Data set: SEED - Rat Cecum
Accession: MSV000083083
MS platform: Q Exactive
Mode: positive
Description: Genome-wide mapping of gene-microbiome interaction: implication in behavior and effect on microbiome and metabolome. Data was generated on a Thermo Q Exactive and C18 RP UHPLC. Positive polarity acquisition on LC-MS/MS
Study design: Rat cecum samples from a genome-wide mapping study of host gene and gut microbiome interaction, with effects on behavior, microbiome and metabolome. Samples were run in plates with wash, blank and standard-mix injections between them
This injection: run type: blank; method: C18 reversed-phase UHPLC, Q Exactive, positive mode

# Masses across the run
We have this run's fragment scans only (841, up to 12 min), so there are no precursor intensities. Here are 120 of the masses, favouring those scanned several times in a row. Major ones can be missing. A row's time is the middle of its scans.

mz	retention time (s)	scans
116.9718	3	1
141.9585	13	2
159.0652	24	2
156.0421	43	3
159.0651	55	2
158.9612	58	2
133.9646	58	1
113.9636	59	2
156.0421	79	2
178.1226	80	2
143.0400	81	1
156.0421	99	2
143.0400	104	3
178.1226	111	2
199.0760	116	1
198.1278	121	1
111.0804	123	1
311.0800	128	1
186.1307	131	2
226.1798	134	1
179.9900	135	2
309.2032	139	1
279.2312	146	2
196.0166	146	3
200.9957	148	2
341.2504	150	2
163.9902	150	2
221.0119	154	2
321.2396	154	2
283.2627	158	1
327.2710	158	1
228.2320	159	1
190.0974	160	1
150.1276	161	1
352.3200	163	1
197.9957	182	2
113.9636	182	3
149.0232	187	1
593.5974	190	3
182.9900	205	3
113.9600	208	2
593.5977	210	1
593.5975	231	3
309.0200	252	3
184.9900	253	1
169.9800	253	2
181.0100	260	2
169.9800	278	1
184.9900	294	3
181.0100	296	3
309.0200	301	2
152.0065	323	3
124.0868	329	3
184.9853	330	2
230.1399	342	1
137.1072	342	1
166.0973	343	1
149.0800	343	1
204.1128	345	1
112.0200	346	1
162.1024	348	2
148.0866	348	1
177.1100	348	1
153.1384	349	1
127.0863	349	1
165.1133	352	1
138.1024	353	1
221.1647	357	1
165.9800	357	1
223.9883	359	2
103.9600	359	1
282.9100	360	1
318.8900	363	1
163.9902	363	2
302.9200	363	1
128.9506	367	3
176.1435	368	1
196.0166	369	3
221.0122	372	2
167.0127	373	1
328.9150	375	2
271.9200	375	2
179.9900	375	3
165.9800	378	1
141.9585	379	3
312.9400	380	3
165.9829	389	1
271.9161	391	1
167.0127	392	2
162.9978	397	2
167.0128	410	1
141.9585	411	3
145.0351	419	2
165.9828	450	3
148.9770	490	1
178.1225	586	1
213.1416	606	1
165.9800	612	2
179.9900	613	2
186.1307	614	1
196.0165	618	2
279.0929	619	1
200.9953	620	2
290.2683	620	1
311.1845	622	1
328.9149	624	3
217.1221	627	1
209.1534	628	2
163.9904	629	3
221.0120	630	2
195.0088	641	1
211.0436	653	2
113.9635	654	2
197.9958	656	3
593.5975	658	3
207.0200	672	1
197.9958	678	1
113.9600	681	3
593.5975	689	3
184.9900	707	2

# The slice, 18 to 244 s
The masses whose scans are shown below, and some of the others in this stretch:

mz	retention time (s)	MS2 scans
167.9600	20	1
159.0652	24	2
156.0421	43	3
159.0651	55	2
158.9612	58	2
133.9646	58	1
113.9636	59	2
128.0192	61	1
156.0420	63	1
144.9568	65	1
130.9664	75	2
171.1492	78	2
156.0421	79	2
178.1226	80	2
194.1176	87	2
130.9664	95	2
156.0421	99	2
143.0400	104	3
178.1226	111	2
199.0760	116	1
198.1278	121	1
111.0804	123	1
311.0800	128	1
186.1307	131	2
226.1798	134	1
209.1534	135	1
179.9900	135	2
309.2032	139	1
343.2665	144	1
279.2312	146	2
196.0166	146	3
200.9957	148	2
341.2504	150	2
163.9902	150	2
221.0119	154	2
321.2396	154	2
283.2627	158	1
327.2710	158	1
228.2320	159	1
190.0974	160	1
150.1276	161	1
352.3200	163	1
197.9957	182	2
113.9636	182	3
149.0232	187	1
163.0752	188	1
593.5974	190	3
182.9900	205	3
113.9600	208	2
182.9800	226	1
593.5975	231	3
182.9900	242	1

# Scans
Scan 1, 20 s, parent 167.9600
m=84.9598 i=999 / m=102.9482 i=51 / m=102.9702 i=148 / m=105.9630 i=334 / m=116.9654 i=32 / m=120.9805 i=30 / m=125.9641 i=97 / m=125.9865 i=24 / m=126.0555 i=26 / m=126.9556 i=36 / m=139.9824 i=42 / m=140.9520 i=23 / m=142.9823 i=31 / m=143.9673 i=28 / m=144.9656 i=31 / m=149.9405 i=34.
Reads as inorganic or metal-containing ion.

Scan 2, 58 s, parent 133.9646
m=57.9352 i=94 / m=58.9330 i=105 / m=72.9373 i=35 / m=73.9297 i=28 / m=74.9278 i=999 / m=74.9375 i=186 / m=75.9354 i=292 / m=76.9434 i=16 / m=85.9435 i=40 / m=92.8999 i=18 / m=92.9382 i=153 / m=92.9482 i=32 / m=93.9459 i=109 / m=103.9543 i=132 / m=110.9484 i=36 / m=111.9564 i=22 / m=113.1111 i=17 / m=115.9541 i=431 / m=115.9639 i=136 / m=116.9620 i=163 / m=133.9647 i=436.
Reads as inorganic or metal-containing ion.

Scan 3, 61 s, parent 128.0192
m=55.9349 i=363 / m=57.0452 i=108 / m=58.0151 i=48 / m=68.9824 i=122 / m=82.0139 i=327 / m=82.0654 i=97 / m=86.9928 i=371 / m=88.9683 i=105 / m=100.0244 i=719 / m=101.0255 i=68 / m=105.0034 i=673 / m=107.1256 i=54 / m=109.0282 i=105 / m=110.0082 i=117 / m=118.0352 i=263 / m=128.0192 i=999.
Probably not a sample metabolite as such: magnesium adduct ion, MgC3H6NO3+.

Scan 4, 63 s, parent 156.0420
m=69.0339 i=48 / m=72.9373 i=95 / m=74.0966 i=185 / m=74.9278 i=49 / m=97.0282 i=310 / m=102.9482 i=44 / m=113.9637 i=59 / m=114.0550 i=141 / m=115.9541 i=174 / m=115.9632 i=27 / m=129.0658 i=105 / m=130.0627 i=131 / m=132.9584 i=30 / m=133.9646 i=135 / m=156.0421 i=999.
Reads as inorganic or metal-containing ion. A better scan would help confirm this.

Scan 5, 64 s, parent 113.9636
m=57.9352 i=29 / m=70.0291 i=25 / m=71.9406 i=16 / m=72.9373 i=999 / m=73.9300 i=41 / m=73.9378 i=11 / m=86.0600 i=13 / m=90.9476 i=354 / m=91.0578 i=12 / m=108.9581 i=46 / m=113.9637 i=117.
Probably not a sample metabolite as such: iron adduct ion, FeC2H4NO+.

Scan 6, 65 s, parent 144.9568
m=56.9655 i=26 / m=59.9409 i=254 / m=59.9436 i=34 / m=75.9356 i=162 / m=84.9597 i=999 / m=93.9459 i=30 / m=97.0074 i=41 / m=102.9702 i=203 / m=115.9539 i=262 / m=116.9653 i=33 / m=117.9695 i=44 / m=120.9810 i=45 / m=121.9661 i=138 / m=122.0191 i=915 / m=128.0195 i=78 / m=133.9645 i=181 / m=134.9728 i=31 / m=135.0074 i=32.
Reads as inorganic or metal-containing ion.

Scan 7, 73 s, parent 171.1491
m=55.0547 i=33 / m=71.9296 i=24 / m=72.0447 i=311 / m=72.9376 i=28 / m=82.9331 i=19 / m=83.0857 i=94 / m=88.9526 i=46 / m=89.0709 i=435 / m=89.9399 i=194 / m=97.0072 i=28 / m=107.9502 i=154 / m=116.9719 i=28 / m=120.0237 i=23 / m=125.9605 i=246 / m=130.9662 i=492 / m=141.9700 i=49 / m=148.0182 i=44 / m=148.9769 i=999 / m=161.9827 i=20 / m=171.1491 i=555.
Best ion formula, uncertain: C9H19N2O+. Some main peaks are unassigned, so the spectrum may be mixed.

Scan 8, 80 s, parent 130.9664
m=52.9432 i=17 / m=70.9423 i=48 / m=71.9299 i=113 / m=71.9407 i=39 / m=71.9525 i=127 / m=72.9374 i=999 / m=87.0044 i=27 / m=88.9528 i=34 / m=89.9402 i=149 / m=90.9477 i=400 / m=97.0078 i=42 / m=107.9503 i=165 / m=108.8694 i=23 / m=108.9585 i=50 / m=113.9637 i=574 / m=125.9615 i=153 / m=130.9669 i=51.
Reads as inorganic or metal-containing ion.

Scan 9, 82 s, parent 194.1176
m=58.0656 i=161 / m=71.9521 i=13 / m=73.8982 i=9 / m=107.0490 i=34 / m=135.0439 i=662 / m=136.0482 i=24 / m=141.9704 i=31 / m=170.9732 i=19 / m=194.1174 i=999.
Tentatively (4-carboxyphenyl)methyl-trimethylazanium, C[N+](C)(C)Cc1ccc(C(=O)O)cc1 or a related isomer (C11H16NO2, [M]+).
Assigned peaks: 194.1174 C11H16NO2+ precursor; 135.0439 C8H7O2+ loss of C3H9N; 107.0490 C7H7O+ loss of C4H9NO; 58.0656 C3H8N+
Ranked candidates for C11H16NO2 [M]+: (4-carboxyphenyl)methyl-trimethylazanium, C[N+](C)(C)Cc1ccc(C(=O)O)cc1 (35%); (3-carboxyphenyl)methyl-trimethylazanium, C[N+](C)(C)Cc1cccc(C(=O)O)c1 (6%); none of these (59%)

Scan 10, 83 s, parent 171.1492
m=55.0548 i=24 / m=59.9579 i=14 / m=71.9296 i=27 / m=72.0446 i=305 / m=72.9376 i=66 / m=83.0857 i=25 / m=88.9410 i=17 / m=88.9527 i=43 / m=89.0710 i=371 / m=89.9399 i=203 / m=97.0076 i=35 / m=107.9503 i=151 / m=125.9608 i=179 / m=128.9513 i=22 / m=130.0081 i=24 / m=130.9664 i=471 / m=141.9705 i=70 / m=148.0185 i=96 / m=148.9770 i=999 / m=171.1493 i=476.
Best ion formula, uncertain: C9H19N2O+. Some main peaks are unassigned, so the spectrum may be mixed.

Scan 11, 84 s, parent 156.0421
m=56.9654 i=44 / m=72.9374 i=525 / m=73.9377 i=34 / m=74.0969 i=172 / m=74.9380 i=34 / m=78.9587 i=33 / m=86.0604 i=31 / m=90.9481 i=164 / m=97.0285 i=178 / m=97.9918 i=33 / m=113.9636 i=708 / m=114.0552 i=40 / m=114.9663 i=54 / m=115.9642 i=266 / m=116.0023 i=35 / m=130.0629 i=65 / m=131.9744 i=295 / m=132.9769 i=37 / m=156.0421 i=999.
Reads as inorganic or metal-containing ion. A better scan would help confirm this.

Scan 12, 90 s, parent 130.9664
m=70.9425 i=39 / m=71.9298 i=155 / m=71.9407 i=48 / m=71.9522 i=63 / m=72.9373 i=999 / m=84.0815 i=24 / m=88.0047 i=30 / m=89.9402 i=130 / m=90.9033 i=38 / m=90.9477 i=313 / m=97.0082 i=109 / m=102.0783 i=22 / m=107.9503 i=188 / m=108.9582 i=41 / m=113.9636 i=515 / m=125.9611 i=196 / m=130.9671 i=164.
Reads as inorganic or metal-containing ion.

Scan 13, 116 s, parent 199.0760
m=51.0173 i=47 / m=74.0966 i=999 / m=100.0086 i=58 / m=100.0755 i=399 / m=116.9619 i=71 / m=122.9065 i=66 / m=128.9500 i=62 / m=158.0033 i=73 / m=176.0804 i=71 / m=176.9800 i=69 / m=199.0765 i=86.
Formula: undetermined. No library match.

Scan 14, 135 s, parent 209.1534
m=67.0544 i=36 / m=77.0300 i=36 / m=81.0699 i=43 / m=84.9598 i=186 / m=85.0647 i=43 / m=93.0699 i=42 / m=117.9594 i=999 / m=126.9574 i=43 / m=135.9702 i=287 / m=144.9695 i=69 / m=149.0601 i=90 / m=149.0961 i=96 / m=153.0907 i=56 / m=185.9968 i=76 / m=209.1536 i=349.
Ion formula C13H21O2+; adduct and structure open. A better scan would help confirm this. Some main peaks are unassigned, so the spectrum may be mixed.

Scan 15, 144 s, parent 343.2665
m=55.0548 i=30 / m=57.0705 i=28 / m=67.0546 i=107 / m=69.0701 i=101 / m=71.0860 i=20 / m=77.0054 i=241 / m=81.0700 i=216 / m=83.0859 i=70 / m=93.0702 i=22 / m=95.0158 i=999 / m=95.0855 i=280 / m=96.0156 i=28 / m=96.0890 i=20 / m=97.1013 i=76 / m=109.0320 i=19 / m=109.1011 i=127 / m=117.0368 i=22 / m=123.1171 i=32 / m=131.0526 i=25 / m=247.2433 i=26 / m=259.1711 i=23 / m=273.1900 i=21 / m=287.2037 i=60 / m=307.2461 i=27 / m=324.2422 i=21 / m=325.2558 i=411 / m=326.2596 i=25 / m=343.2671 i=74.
Likely formula C20H38O2S ([M+H]+, ion C20H39O2S+).
Assigned peaks: 343.2671 C20H39O2S+ precursor; 325.2558 C20H37OS+ loss of H2O; 287.2037 C16H31O2S+ loss of C4H8; 109.1011 C8H13+; 97.1013 C7H13+; 95.0855 C7H11+; 95.0158 C2H7O2S+; 83.0859 C6H11+; 81.0700 C6H9+; 77.0054 C2H5OS+; 69.0701 C5H9+; 67.0546 C5H7+
Ranked candidates for C20H38O2S [M+H]+: CCCCCC=CCC=CCCCCCCCCS(=O)CCO (in silico) (18%); none of these (82%)

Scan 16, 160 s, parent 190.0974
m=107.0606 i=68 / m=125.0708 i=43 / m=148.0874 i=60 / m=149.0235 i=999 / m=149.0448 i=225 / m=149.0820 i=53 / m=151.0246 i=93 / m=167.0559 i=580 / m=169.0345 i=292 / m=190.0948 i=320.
Reads as siloxane background ion.

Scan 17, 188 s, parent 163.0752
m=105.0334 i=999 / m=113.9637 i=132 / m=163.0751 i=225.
Best ion formula, uncertain: C10H11O2+. May be an in-source fragment.
Assigned peaks: 163.0751 C10H11O2+ precursor; 105.0334 C7H5O+ loss of C3H6O

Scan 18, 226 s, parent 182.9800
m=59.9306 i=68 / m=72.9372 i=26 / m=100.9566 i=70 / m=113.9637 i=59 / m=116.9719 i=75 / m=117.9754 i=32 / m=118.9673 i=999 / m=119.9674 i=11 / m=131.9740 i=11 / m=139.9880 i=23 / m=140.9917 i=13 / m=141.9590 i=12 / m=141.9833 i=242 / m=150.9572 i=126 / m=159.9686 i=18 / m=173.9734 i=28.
Reads as inorganic or metal-containing ion.

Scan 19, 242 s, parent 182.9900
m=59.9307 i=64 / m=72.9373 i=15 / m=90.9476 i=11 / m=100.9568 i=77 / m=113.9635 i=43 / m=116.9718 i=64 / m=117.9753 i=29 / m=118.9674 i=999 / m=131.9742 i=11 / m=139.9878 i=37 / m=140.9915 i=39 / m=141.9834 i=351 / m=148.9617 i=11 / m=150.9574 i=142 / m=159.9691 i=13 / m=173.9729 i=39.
Reads as inorganic or metal-containing ion.

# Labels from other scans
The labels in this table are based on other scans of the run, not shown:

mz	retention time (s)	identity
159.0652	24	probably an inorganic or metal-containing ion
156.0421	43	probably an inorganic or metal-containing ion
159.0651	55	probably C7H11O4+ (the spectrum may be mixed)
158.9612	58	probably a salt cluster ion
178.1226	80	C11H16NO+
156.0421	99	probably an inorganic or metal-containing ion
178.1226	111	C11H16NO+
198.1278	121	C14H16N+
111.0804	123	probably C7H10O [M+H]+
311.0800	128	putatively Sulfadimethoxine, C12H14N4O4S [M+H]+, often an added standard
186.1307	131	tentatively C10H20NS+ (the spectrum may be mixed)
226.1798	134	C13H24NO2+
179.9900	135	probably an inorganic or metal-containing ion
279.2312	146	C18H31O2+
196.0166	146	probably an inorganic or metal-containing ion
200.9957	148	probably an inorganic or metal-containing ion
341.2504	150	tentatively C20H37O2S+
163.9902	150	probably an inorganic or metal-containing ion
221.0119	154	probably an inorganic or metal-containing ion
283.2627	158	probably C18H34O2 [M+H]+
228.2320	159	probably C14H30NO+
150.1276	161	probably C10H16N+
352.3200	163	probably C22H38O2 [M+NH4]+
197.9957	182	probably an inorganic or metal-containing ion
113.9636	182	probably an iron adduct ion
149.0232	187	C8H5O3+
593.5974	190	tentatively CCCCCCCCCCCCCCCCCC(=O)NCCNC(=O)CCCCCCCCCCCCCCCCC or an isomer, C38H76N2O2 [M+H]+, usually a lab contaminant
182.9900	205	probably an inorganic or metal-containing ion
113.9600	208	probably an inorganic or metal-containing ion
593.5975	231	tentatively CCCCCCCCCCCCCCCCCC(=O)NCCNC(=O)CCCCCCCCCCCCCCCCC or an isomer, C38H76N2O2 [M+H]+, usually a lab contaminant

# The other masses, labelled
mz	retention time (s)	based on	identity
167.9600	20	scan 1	probably an inorganic or metal-containing ion
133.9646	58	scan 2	probably an inorganic or metal-containing ion
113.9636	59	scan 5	probably an iron adduct ion
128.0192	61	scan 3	probably a magnesium adduct ion
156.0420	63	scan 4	probably an inorganic or metal-containing ion
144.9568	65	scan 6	probably an inorganic or metal-containing ion
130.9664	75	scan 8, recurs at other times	probably an inorganic or metal-containing ion (perhaps background, or a peak's tail)
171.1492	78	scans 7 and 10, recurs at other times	tentatively C9H19N2O+ (the spectrum may be mixed) (perhaps background, or a peak's tail)
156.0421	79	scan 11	probably an inorganic or metal-containing ion
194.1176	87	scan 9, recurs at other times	tentatively (4-carboxyphenyl)methyl-trimethylazanium or an isomer, C11H16NO2 [M]+, usually a lab contaminant (perhaps background, or a peak's tail)
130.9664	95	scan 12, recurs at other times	probably an inorganic or metal-containing ion (perhaps background, or a peak's tail)
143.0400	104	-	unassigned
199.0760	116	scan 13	unassigned
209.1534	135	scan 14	probably C13H21O2+ (the spectrum may be mixed)
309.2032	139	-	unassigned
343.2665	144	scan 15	probably C20H38O2S [M+H]+
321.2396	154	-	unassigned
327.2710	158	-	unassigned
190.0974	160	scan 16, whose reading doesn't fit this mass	unassigned
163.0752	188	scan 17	tentatively C10H11O2+
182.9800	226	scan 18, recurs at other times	probably an inorganic or metal-containing ion (perhaps background, or a peak's tail)
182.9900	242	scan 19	probably an inorganic or metal-containing ion